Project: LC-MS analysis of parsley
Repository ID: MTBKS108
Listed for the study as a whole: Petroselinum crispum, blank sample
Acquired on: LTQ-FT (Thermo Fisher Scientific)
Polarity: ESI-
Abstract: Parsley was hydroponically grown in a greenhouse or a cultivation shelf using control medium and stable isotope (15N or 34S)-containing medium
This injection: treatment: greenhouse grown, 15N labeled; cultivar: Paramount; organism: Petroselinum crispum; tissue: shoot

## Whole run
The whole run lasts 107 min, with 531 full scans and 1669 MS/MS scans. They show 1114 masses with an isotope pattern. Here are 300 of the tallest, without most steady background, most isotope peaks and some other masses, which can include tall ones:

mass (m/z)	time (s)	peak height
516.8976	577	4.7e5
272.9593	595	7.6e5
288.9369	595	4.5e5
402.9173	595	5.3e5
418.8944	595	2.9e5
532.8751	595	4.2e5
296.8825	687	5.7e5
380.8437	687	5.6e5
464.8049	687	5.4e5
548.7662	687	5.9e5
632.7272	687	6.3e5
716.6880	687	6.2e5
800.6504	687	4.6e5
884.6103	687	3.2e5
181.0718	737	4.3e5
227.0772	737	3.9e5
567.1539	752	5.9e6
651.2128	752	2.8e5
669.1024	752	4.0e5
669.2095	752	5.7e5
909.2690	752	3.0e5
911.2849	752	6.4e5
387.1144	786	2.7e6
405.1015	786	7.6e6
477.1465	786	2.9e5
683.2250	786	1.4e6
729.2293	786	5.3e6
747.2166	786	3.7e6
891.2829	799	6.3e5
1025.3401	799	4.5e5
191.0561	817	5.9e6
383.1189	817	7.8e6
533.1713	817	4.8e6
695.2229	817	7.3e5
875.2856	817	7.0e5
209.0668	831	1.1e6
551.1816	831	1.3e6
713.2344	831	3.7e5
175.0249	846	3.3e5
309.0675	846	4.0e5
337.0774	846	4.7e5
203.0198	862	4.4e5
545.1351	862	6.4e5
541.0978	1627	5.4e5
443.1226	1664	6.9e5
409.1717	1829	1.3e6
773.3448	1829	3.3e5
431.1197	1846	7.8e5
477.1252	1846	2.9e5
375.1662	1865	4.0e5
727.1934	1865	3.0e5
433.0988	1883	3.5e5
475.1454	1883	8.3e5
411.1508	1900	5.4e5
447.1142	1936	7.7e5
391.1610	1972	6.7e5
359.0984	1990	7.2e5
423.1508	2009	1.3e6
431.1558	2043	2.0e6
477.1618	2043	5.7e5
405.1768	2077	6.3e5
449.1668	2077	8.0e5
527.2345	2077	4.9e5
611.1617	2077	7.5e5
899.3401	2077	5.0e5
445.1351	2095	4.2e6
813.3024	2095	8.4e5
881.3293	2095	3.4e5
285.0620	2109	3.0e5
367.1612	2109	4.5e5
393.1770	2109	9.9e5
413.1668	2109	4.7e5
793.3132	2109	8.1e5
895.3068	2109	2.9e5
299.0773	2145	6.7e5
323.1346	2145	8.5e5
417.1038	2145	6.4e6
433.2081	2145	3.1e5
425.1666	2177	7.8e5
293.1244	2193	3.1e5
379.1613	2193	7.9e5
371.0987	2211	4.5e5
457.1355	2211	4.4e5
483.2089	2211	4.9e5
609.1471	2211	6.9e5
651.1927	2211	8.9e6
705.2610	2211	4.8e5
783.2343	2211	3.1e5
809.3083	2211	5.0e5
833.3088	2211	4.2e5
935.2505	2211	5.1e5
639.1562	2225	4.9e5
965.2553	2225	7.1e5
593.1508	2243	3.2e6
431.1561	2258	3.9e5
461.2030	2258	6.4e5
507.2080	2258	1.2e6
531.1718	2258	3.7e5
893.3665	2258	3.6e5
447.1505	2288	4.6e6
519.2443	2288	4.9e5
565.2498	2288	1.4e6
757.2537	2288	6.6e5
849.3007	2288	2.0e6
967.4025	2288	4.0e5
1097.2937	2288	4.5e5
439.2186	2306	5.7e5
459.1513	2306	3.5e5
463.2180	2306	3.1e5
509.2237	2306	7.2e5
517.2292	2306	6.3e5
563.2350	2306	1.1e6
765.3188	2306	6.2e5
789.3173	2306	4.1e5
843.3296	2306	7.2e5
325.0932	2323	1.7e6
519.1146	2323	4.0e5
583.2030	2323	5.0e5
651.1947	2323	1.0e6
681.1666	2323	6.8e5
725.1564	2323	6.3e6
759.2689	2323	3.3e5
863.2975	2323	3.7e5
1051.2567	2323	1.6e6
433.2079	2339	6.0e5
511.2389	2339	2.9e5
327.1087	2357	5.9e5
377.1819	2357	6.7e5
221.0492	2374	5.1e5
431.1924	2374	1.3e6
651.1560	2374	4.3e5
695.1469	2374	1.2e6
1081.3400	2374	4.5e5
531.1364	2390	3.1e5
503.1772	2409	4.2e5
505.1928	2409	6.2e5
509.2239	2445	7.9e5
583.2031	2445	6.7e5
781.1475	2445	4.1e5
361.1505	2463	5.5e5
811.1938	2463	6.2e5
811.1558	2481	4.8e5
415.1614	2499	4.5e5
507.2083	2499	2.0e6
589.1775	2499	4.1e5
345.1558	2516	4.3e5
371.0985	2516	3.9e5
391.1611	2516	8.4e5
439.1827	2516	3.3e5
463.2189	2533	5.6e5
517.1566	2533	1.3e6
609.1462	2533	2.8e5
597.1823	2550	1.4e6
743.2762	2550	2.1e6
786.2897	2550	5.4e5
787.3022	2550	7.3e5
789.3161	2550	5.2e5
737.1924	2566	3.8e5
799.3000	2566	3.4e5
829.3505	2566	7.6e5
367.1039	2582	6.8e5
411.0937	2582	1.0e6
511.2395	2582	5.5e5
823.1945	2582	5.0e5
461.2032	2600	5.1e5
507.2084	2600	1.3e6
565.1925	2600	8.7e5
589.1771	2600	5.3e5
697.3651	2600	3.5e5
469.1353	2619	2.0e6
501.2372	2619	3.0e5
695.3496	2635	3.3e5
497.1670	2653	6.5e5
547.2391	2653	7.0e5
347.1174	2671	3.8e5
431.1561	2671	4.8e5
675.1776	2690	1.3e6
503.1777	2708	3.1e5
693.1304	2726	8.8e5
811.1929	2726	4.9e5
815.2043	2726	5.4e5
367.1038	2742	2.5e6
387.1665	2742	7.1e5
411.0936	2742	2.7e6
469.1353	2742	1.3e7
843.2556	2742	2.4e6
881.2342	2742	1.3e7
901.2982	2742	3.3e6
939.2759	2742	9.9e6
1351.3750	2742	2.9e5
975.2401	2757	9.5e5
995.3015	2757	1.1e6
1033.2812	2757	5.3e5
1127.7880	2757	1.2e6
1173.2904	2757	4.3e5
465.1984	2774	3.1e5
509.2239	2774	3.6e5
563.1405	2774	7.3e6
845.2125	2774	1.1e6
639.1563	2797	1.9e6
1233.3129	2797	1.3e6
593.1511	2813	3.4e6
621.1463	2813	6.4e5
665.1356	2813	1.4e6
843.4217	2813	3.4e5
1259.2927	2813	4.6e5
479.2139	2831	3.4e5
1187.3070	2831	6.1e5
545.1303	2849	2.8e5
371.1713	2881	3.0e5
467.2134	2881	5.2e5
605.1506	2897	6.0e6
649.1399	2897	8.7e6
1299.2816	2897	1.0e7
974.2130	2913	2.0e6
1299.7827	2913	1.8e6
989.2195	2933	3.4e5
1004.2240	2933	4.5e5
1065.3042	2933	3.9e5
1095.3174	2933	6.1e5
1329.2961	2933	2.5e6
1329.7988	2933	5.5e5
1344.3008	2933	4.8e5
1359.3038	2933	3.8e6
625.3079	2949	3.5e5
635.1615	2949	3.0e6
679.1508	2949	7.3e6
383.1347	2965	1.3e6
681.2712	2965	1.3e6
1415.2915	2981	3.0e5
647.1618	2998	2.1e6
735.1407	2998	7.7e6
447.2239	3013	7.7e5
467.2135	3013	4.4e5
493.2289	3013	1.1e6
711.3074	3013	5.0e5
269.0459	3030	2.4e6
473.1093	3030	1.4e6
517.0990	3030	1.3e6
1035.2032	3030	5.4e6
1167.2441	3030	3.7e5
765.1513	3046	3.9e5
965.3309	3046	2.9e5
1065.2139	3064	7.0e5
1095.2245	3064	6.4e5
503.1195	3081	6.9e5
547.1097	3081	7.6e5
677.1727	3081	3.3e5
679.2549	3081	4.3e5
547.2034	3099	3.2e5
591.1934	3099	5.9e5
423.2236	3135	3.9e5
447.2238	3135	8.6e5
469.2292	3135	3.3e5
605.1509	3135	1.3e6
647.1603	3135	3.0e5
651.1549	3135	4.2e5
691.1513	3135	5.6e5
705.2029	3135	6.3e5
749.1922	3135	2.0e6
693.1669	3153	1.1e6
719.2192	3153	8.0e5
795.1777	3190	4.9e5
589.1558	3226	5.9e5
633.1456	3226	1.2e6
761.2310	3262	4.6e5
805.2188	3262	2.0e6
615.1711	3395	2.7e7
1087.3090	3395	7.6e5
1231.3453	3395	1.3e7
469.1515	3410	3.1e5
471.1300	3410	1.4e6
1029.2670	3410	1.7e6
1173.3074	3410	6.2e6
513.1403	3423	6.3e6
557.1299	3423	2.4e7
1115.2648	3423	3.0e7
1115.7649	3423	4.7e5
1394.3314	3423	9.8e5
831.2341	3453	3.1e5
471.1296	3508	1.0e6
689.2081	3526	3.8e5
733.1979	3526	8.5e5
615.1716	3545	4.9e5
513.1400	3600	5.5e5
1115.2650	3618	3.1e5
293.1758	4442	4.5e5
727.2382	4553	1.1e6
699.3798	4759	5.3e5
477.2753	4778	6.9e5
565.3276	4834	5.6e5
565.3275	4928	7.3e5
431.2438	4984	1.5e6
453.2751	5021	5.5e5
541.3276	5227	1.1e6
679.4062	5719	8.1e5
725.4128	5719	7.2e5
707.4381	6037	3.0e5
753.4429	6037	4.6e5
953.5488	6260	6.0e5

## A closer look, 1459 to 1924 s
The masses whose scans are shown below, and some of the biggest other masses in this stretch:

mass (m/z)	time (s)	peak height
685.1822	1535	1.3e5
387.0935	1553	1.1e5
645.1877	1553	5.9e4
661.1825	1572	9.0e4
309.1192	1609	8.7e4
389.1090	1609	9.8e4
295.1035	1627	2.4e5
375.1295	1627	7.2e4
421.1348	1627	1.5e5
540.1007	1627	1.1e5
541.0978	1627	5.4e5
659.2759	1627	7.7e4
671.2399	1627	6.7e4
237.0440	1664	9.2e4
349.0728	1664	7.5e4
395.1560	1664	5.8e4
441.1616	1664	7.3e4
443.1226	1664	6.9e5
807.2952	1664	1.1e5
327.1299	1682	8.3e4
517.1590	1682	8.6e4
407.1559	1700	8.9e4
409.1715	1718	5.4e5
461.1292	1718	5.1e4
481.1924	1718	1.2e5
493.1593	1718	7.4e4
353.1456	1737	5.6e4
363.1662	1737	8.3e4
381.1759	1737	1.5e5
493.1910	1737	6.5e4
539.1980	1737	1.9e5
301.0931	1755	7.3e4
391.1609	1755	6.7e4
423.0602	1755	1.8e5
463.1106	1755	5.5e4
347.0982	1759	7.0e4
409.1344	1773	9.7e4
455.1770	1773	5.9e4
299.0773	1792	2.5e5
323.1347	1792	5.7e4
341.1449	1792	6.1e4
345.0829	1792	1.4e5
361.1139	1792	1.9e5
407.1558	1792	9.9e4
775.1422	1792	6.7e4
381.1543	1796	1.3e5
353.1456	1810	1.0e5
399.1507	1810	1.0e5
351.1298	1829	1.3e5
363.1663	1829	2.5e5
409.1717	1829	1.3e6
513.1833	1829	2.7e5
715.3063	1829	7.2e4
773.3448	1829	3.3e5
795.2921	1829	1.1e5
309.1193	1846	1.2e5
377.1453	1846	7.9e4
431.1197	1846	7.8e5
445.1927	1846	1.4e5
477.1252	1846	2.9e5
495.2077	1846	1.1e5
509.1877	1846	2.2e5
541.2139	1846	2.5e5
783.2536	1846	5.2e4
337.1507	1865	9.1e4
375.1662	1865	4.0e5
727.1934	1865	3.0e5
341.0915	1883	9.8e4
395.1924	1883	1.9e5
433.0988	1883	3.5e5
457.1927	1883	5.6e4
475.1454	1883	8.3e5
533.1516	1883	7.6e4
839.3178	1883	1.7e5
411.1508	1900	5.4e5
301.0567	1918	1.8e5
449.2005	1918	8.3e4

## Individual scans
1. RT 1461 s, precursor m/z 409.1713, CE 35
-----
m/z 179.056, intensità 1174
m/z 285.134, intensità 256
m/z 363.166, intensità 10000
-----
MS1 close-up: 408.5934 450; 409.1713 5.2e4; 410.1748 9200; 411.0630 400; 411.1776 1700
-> Composition C17H29O11-; not identified further.
Peak formulas, by exact mass: 363.166 C16H27O9- (CH2O2 lost); 179.056 C6H11O6-

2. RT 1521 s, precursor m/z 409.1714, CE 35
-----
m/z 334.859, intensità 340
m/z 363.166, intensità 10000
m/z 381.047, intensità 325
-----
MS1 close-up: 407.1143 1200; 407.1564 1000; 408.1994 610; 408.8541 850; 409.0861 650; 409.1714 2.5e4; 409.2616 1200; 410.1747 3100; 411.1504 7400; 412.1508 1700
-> Best ion formula, uncertain: C17H29O11-.
Peak formulas, by exact mass: 363.166 C16H27O9- (CH2O2 lost)

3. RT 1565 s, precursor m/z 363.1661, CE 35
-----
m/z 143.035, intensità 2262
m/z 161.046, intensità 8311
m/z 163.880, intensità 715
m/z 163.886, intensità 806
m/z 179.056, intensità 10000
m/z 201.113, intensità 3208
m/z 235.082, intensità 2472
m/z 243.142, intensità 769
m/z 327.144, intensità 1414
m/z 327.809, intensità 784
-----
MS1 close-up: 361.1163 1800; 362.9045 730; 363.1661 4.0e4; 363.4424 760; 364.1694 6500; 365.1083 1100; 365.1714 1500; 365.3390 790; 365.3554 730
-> Composition C16H27O9-; not identified further.
Peak formulas, by exact mass: 327.144 C16H23O7- (2 H2O lost); 235.082 C9H15O7-; 201.113 C10H17O4-; 179.056 C6H11O6-; 161.046 C6H9O5-; 143.035 C6H7O4-

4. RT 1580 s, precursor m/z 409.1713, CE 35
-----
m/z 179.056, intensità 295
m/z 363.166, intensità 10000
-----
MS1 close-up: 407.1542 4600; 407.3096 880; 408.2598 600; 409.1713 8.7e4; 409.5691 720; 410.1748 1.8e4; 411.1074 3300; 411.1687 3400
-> Composition C17H29O11-; not identified further.
Peak formulas, by exact mass: 363.166 C16H27O9- (CH2O2 lost)

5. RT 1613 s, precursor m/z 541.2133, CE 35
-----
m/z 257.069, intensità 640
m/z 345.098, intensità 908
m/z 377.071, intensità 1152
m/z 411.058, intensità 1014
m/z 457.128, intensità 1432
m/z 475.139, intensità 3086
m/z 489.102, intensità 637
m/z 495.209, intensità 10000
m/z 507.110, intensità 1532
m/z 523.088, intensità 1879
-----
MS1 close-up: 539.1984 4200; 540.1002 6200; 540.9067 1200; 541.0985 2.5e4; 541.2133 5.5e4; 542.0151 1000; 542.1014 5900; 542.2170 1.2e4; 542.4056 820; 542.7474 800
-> Best ion formula, uncertain: C22H37O15-. Much of the strong signal is not assigned to this ion.

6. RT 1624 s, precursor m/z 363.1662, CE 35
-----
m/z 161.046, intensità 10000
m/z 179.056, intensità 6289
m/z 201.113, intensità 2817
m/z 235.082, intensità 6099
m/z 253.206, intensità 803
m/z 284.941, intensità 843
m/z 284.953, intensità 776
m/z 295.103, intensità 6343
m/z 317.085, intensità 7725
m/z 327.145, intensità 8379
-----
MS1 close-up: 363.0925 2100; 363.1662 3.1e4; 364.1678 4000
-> Best ion formula, uncertain: C16H27O9-.
Peak formulas, by exact mass: 327.145 C16H23O7- (2 H2O lost); 295.103 C11H19O9- (C5H8 lost); 235.082 C9H15O7-; 201.113 C10H17O4-; 179.056 C6H11O6-; 161.046 C6H9O5-

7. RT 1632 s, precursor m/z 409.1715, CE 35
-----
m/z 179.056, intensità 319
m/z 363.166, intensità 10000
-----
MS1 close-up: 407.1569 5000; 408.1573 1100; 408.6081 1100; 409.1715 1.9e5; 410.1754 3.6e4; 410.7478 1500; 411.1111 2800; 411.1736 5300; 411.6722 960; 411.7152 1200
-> Composition C17H29O11-; not identified further.
Peak formulas, by exact mass: 363.166 C16H27O9- (CH2O2 lost)

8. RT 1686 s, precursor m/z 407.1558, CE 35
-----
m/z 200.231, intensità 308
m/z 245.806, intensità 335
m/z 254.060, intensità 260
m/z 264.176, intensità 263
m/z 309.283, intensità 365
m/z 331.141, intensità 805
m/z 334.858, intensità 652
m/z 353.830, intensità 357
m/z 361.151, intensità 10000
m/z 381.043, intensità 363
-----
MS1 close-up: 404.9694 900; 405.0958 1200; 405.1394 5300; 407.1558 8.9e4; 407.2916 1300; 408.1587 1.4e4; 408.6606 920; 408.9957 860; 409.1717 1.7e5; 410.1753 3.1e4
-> Composition C17H27O11-; not identified further.
Peak formulas, by exact mass: 361.151 C16H25O9- (CH2O2 lost); 331.141 C15H23O8- (C2H4O3 lost)

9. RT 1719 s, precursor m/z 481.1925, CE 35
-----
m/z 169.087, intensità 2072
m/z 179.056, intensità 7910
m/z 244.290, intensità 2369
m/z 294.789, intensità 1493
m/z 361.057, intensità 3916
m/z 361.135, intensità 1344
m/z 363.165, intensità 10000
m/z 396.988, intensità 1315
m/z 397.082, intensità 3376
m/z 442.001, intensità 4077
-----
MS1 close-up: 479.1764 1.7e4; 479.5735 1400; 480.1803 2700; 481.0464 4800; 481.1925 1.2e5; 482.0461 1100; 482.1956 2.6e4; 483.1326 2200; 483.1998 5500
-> Best ion formula, uncertain: C20H33O13-.
Peak formulas, by exact mass: 363.165 C16H27O9-; 361.135 C12H25O12-; 179.056 C6H11O6-; 169.087 C9H13O3-

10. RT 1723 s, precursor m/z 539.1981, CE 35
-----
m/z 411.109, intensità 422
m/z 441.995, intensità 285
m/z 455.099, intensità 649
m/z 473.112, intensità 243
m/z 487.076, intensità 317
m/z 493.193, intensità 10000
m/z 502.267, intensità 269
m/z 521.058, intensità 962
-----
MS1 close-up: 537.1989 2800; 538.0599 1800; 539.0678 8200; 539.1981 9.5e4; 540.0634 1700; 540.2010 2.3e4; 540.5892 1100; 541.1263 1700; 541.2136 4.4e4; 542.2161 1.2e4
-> Precursor loses CH2O2 to 493.193. Tentative formulas, best first: C22H35O15-, score 0.75; C35H27N2O4-, score 0.20. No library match.

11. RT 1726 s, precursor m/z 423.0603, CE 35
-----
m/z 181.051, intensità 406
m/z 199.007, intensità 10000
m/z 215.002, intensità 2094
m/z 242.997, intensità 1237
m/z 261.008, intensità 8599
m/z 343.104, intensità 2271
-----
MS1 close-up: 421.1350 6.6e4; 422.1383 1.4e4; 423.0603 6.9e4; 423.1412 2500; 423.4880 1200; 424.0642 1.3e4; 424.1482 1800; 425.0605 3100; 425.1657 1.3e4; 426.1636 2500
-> C15H19O12S-; most likely C15H20O12S as [M-H]-. No structure assigned.
Chance of each structure for C15H20O12S [M-H]-: 0.07 O=C(O)C(Cc1ccc(OS(=O)(=O)O)cc1)OC1OC(CO)C(O)C(O)C1O (in silico); 0.05 O=C(OC1OC(CO)C(O)C(O)C1O)C(O)Cc1ccc(OS(=O)(=O)O)cc1 (in silico); 0.88 something else
Peak formulas, by exact mass: 343.104 C15H19O9- (SO3 lost); 261.008 C9H9O7S-; 242.997 C9H7O6S-; 215.002 C8H7O5S-; 199.007 C8H7O4S-; 181.051 C9H9O4-

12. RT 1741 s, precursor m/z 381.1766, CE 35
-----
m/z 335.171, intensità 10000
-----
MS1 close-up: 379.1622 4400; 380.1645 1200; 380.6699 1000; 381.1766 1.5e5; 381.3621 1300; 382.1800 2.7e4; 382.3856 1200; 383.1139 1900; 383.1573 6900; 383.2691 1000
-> Composition C16H29O10-; not identified further.
Peak formulas, by exact mass: 335.171 C15H27O8- (CH2O2 lost)

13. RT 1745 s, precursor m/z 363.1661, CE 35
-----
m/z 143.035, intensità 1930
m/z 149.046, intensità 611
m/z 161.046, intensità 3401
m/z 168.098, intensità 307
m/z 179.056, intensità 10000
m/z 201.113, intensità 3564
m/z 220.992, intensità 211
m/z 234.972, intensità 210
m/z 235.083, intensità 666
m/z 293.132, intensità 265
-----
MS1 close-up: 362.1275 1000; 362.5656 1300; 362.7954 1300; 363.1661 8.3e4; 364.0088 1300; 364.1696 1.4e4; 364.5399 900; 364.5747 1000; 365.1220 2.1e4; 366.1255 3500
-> Composition C16H27O9-; not identified further.
Peak formulas, by exact mass: 235.083 C9H15O7-; 201.113 C10H17O4-; 179.056 C6H11O6-; 161.046 C6H9O5-; 149.046 C5H9O5-; 143.035 C6H7O4-

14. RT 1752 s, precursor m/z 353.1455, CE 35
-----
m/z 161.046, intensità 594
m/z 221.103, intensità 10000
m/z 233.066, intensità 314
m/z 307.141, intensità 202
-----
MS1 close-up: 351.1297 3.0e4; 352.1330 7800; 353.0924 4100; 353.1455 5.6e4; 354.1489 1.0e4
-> Composition C14H25O10-; not identified further.
Peak formulas, by exact mass: 221.103 C9H17O6-; 161.046 C6H9O5-

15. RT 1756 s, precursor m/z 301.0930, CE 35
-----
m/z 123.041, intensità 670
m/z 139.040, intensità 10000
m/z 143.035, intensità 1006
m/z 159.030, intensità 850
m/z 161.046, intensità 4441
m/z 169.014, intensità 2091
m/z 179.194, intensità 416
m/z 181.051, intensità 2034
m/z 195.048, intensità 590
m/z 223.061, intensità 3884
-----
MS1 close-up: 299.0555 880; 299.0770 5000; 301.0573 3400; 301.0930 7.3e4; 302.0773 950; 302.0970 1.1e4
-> C13H17O8-; most likely C13H18O8 as [M-H]-. No structure assigned.
Peak formulas, by exact mass: 223.061 C11H11O5- (C2H6O3 lost); 181.051 C9H9O4-; 169.014 C7H5O5-; 161.046 C6H9O5-; 159.030 C6H7O5-; 143.035 C6H7O4-; 139.040 C7H7O3-

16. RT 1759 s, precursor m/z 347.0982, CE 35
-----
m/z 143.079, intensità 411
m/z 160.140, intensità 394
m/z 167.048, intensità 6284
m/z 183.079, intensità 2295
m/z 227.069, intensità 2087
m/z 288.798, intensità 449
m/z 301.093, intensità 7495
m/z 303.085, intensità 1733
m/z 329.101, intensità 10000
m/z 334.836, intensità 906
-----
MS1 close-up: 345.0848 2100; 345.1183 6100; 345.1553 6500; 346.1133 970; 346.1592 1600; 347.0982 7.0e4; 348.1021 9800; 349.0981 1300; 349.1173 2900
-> Composition C14H19O10-; not identified further. Another ion of the same compound would help confirm this. Much of the strong signal is not assigned to this ion.

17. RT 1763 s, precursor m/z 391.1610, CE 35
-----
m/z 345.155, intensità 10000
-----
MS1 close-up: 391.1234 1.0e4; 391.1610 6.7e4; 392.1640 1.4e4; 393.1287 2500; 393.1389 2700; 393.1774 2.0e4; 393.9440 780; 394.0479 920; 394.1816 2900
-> Best ion formula, uncertain: C17H27O10-.
Peak formulas, by exact mass: 345.155 C16H25O8- (CH2O2 lost)

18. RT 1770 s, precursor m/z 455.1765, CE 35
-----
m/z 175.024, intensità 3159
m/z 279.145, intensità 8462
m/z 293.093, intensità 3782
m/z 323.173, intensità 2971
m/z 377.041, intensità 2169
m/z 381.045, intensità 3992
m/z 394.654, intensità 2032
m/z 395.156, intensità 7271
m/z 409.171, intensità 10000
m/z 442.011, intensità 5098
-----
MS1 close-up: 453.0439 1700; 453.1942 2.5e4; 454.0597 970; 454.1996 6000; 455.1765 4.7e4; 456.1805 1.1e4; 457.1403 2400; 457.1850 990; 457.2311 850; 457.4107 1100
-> Best ion formula, uncertain: C18H31O13-. Much of the strong signal is not assigned to this ion.

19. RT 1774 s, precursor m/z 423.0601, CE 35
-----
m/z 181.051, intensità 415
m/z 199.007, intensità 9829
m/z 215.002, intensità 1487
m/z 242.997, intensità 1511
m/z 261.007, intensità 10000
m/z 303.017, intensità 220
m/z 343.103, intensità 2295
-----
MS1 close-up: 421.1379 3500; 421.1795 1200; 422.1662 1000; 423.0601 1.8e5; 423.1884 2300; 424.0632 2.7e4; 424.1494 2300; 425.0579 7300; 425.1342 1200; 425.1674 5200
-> C15H19O12S-; most likely C15H20O12S as [M-H]-. No structure assigned.
Chance of each structure for C15H20O12S [M-H]-: 0.07 O=C(O)C(Cc1ccc(OS(=O)(=O)O)cc1)OC1OC(CO)C(O)C(O)C1O (in silico); 0.05 O=C(OC1OC(CO)C(O)C(O)C1O)C(O)Cc1ccc(OS(=O)(=O)O)cc1 (in silico); 0.88 something else
Peak formulas, by exact mass: 343.103 C15H19O9- (SO3 lost); 261.007 C9H9O7S-; 242.997 C9H7O6S-; 215.002 C8H7O5S-; 199.007 C8H7O4S-; 181.051 C9H9O4-

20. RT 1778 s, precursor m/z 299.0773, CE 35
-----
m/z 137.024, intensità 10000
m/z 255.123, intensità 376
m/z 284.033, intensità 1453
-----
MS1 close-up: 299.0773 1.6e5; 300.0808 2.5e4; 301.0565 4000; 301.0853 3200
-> C13H15O8-; most likely C13H16O8 as [M-H]-. No structure assigned.
Peak formulas, by exact mass: 137.024 C7H5O3-

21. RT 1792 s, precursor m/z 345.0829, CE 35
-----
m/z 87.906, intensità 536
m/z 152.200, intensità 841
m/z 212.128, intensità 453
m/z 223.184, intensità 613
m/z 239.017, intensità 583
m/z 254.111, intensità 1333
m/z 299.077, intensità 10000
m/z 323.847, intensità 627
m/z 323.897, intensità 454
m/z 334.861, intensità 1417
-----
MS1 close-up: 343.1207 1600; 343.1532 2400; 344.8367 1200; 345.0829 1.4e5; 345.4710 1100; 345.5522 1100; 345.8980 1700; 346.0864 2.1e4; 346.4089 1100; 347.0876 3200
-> This mass peaks at the same time as that of scan 20, and the two masses fit one molecule, C13H16O8, as [M-H]- there and [M+HCOO]- here. The ion is then C14H17O10-.
Peak formulas, by exact mass: 299.077 C13H15O8- (CH2O2 lost)

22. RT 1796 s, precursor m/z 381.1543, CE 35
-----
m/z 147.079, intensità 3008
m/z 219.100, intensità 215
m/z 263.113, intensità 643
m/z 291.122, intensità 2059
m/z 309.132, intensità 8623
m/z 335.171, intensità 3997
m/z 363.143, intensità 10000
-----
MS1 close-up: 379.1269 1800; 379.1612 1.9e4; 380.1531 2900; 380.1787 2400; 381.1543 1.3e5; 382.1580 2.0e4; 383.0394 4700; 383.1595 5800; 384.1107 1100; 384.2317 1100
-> Tentative formulas, best first: C13H26N4O7P-, score 0.61. If right, neutral C13H27N4O7P, [M-H]-. If C13H26N4O7P-: assigned product ions: 363.143 C13H24N4O6P-, 309.132 C10H22N4O5P-, 291.122 C10H20N4O4P-. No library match.

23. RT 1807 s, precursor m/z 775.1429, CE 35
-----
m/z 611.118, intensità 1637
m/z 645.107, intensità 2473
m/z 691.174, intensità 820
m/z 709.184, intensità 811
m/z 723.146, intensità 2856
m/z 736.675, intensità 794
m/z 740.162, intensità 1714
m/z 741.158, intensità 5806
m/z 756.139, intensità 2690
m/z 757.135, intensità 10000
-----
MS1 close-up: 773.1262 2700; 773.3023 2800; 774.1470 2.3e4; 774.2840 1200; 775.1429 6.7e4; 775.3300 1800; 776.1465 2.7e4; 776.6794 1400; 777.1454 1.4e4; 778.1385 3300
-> Precursor loses H2O to 757.135, H2S to 741.158. No formula scored well. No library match.

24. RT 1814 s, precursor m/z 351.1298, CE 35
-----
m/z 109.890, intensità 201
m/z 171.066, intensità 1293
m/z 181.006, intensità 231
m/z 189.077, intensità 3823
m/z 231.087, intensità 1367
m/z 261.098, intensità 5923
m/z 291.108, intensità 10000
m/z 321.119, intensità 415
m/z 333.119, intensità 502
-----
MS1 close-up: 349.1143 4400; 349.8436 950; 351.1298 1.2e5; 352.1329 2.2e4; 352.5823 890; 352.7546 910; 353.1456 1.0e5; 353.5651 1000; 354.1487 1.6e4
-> Composition C14H23O10-; not identified further.
Peak formulas, by exact mass: 333.119 C14H21O9- (H2O lost); 321.119 C13H21O9- (CH2O lost); 291.108 C12H19O8- (C2H4O2 lost); 261.098 C11H17O7- (C3H6O3 lost); 231.087 C10H15O6-; 189.077 C8H13O5-; 171.066 C8H11O4-

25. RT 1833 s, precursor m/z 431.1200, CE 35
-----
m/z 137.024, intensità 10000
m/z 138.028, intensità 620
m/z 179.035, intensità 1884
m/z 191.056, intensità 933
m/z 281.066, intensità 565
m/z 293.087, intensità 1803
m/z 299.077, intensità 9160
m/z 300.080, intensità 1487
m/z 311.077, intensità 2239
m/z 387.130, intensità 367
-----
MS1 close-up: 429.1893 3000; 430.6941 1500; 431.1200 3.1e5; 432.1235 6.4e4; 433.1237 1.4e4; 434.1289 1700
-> C18H23O12-; most likely C18H24O12 as [M-H]-. No structure assigned.
Peak formulas, by exact mass: 311.077 C14H15O8-; 299.077 C13H15O8-; 293.087 C11H17O9-; 281.066 C13H13O7-; 191.056 C7H11O6-; 179.035 C9H7O4-; 137.024 C7H5O3-

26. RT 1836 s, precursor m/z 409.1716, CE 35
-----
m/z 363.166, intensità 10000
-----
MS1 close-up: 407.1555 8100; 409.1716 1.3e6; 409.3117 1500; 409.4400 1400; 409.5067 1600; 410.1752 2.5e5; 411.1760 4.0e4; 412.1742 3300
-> Best ion formula, uncertain: C17H29O11-.
Peak formulas, by exact mass: 363.166 C16H27O9- (CH2O2 lost)

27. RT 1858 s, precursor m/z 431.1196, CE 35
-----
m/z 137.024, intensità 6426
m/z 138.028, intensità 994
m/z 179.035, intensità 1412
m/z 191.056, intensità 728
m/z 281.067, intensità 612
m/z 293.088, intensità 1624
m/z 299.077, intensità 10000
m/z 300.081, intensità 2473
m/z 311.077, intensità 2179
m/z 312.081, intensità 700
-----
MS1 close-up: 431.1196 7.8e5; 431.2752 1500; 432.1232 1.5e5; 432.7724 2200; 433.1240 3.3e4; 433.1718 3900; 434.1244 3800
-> C18H23O12-; most likely C18H24O12 as [M-H]-. No structure assigned.
Peak formulas, by exact mass: 311.077 C14H15O8-; 299.077 C13H15O8-; 293.088 C11H17O9-; 281.067 C13H13O7-; 191.056 C7H11O6-; 179.035 C9H7O4-; 137.024 C7H5O3-

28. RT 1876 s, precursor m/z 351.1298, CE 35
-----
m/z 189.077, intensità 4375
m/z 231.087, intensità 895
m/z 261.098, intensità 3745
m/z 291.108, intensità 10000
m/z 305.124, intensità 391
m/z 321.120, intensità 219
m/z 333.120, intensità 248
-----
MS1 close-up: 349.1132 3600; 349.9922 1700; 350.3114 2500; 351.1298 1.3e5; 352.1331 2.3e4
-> Composition C14H23O10-; not identified further.
Peak formulas, by exact mass: 291.108 C12H19O8- (C2H4O2 lost); 261.098 C11H17O7- (C3H6O3 lost); 231.087 C10H15O6-; 189.077 C8H13O5-

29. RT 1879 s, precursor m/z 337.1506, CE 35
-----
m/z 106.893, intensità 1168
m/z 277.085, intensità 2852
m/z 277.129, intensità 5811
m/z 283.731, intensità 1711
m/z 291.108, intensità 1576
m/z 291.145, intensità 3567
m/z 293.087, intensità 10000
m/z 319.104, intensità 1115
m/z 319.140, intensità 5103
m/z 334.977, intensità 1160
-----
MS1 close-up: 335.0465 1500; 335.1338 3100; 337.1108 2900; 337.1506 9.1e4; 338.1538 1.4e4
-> Best ion formula, uncertain: C14H25O9-.
Peak formulas, by exact mass: 319.140 C14H23O8- (H2O lost); 293.087 C11H17O9- (C3H8 lost); 291.145 C13H23O7- (CH2O2 lost); 291.108 C12H19O8- (C2H6O lost); 277.129 C12H21O7- (C2H4O2 lost)

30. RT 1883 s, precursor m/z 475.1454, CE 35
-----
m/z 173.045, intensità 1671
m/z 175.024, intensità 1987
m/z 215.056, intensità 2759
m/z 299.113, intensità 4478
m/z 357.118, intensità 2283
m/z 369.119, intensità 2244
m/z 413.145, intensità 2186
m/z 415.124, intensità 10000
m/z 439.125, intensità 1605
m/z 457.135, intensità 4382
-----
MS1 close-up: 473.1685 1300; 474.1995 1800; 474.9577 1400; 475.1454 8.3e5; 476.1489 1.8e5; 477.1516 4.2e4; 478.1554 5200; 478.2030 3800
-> Composition C20H27O13-; not identified further. Class: Organooxygen compounds.
Peak formulas, by exact mass: 457.135 C20H25O12- (H2O lost); 439.125 C20H23O11- (2 H2O lost); 415.124 C18H23O11- (C2H4O2 lost); 413.145 C19H25O10- (CH2O3 lost); 369.119 C17H21O9-; 357.118 C16H21O9-; 299.113 C14H19O7-; 215.056 C9H11O6-; 175.024 C6H7O6-; 173.045 C7H9O5-

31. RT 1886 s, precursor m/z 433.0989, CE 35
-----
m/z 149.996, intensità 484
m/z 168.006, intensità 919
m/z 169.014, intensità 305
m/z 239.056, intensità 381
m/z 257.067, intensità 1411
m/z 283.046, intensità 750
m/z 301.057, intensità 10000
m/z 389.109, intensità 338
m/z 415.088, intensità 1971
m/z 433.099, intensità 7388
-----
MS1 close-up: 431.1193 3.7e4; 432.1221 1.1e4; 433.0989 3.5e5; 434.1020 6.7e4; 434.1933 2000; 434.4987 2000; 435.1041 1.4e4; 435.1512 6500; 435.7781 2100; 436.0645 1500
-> C17H21O13-; most likely C17H22O13 as [M-H]-. No structure assigned.
Peak formulas, by exact mass: 433.099 C17H21O13- (precursor); 415.088 C17H19O12- (H2O lost); 301.057 C12H13O9-; 283.046 C12H11O8-; 257.067 C11H13O7-

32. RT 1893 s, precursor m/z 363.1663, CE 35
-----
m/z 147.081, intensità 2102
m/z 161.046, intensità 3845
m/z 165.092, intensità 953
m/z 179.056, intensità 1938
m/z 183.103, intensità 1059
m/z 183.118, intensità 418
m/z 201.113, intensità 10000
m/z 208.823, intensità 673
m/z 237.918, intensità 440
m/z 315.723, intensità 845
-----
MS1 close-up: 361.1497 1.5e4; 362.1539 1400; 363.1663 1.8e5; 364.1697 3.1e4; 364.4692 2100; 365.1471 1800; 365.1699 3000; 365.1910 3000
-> This mass peaks at the same time as that of scan 26, whose fragments include this mass, so it may be a piece formed before the scan. Without that clue: Composition C16H27O9-; not identified further.
Peak formulas, by exact mass: 201.113 C10H17O4-; 183.118 C14H15-; 183.103 C10H15O3-; 179.056 C6H11O6-; 165.092 C10H13O2-; 161.046 C6H9O5-; 147.081 C10H11O-

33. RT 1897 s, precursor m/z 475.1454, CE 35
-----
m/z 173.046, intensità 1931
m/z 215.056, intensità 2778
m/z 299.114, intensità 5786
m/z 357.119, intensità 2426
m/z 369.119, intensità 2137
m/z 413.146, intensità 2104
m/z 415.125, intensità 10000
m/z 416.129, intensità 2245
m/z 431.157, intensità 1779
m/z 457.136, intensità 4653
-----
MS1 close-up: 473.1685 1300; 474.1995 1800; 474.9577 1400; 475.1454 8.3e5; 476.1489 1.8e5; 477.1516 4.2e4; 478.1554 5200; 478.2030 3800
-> Composition C20H27O13-; not identified further. Class: Organooxygen compounds.
Peak formulas, by exact mass: 457.136 C20H25O12- (H2O lost); 431.157 C19H27O11- (CO2 lost); 415.125 C18H23O11- (C2H4O2 lost); 413.146 C19H25O10- (CH2O3 lost); 369.119 C17H21O9-; 357.119 C16H21O9-; 299.114 C14H19O7-; 215.056 C9H11O6-; 173.046 C7H9O5-

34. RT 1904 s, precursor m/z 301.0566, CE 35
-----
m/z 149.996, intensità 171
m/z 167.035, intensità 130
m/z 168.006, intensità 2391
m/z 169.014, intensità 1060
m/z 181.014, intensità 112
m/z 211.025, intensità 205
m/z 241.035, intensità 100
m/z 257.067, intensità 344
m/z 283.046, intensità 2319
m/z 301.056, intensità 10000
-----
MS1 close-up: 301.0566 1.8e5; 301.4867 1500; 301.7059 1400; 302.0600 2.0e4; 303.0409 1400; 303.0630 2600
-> C12H13O9-; most likely C12H14O9 as [M-H]-. No structure assigned. Class: Organooxygen compounds.
Chance of each structure for C12H14O9 [M-H]-: 0.09 O=C(O)c1cc(OC2OCC(O)C(O)C2O)cc(O)c1O (in silico); 0.03 O=C(O)c1c(O)ccc(OC2OCC(O)C(O)C2O)c1O (in silico); 0.88 something else
Peak formulas, by exact mass: 301.056 C12H13O9- (precursor); 283.046 C12H11O8- (H2O lost); 257.067 C11H13O7- (CO2 lost); 241.035 C10H9O7- (C2H4O2 lost); 211.025 C9H7O6- (C3H6O3 lost); 181.014 C8H5O5-; 169.014 C7H5O5-; 168.006 C7H4O5-•; 167.035 C8H7O4-

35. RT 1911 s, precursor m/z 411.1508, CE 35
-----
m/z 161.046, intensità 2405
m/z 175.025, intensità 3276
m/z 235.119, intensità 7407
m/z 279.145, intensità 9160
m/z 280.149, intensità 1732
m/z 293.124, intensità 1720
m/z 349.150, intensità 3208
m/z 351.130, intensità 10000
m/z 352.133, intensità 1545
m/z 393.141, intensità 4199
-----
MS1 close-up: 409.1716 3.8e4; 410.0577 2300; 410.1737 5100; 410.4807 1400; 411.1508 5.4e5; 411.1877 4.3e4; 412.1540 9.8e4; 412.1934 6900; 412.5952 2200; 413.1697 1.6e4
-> Composition C16H27O12-; not identified further.
Peak formulas, by exact mass: 393.141 C16H25O11- (H2O lost); 351.130 C14H23O10- (C2H4O2 lost); 349.150 C15H25O9- (CH2O3 lost); 293.124 C12H21O8-; 279.145 C12H23O7-; 235.119 C10H19O6-; 175.025 C6H7O6-; 161.046 C6H9O5-

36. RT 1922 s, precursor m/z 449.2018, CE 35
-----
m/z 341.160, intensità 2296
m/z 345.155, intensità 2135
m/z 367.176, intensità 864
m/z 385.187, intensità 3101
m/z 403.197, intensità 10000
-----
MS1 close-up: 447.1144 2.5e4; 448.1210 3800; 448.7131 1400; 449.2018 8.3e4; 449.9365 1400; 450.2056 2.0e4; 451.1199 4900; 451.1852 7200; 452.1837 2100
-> Best ion formula, uncertain: C20H33O11-.
Peak formulas, by exact mass: 403.197 C19H31O9- (CH2O2 lost); 385.187 C19H29O8- (CH2O2 + H2O lost); 367.176 C19H27O7-; 345.155 C16H25O8-; 341.160 C17H25O7-

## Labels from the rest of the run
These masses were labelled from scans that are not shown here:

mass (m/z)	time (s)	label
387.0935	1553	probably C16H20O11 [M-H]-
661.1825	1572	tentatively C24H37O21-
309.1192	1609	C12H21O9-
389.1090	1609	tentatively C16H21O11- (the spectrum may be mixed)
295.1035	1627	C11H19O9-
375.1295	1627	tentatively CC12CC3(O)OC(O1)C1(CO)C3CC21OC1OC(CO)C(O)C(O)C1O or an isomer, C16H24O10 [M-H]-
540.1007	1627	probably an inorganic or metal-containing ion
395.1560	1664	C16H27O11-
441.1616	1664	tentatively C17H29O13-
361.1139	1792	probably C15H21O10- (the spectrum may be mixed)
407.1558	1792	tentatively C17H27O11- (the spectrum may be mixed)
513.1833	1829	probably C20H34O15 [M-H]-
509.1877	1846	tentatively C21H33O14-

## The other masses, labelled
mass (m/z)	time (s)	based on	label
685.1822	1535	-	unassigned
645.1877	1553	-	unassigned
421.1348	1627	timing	probably [M+HCOO]- of the molecule that gives 375.1295 (C16H24O10)
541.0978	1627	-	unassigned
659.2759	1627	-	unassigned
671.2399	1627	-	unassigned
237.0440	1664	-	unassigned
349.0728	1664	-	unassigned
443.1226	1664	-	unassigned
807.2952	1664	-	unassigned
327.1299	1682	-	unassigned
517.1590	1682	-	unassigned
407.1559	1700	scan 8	C17H27O11-
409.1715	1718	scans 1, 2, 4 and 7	C17H29O11-
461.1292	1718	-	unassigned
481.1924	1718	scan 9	tentatively C20H33O13-
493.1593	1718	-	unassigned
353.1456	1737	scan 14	C14H25O10-
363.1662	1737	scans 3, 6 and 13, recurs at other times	C16H27O9- (perhaps background, or a peak's tail)
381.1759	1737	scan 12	C16H29O10-
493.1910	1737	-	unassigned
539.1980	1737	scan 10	unassigned
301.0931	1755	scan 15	probably C13H18O8 [M-H]-
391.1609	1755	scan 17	tentatively C17H27O10-
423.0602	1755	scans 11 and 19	probably C15H20O12S [M-H]-
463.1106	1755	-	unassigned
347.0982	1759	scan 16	probably C14H19O10- (the spectrum may be mixed)
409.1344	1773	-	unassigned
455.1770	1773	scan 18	tentatively C18H31O13- (the spectrum may be mixed)
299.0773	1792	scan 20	probably C13H16O8 [M-H]-
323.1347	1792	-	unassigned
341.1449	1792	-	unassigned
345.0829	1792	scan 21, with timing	probably [M+HCOO]- of the molecule that gives 299.0773 (C13H16O8)
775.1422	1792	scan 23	unassigned
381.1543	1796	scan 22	unassigned
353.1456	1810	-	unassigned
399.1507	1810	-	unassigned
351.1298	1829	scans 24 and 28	C14H23O10-
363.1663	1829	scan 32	C16H27O9-
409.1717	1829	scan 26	tentatively C17H29O11-
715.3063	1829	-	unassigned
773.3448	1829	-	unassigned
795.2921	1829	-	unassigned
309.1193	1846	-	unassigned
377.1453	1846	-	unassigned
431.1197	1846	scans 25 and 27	probably C18H24O12 [M-H]-
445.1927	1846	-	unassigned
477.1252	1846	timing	probably [M+HCOO]- of the molecule that gives 431.1197 (C18H24O12)
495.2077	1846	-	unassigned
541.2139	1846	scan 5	tentatively C22H37O15- (the spectrum may be mixed)
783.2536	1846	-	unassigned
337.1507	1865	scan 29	tentatively C14H25O9-
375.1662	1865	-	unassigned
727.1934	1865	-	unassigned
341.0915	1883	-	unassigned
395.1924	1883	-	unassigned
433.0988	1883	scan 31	probably C17H22O13 [M-H]-
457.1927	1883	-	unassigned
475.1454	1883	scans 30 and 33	C20H27O13-
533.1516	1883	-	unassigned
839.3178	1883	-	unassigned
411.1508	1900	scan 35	C16H27O12-
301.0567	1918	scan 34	probably C12H14O9 [M-H]-
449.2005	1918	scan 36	tentatively C20H33O11-

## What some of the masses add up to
- At 1627 s, 2 masses probably come from one molecule, tentatively CC12CC3(O)OC(O1)C1(CO)C3CC21OC1OC(CO)C(O)C(O)C1O or an isomer (C16H24O10): 375.1295 [M-H]- and 421.1348 [M+HCOO]-.
- At 1792 s, 2 masses probably come from one molecule, C13H16O8: 299.0773 [M-H]- and 345.0829 [M+HCOO]-.
- At 1846 s, 2 masses probably come from one molecule, C18H24O12: 431.1197 [M-H]- and 477.1252 [M+HCOO]-.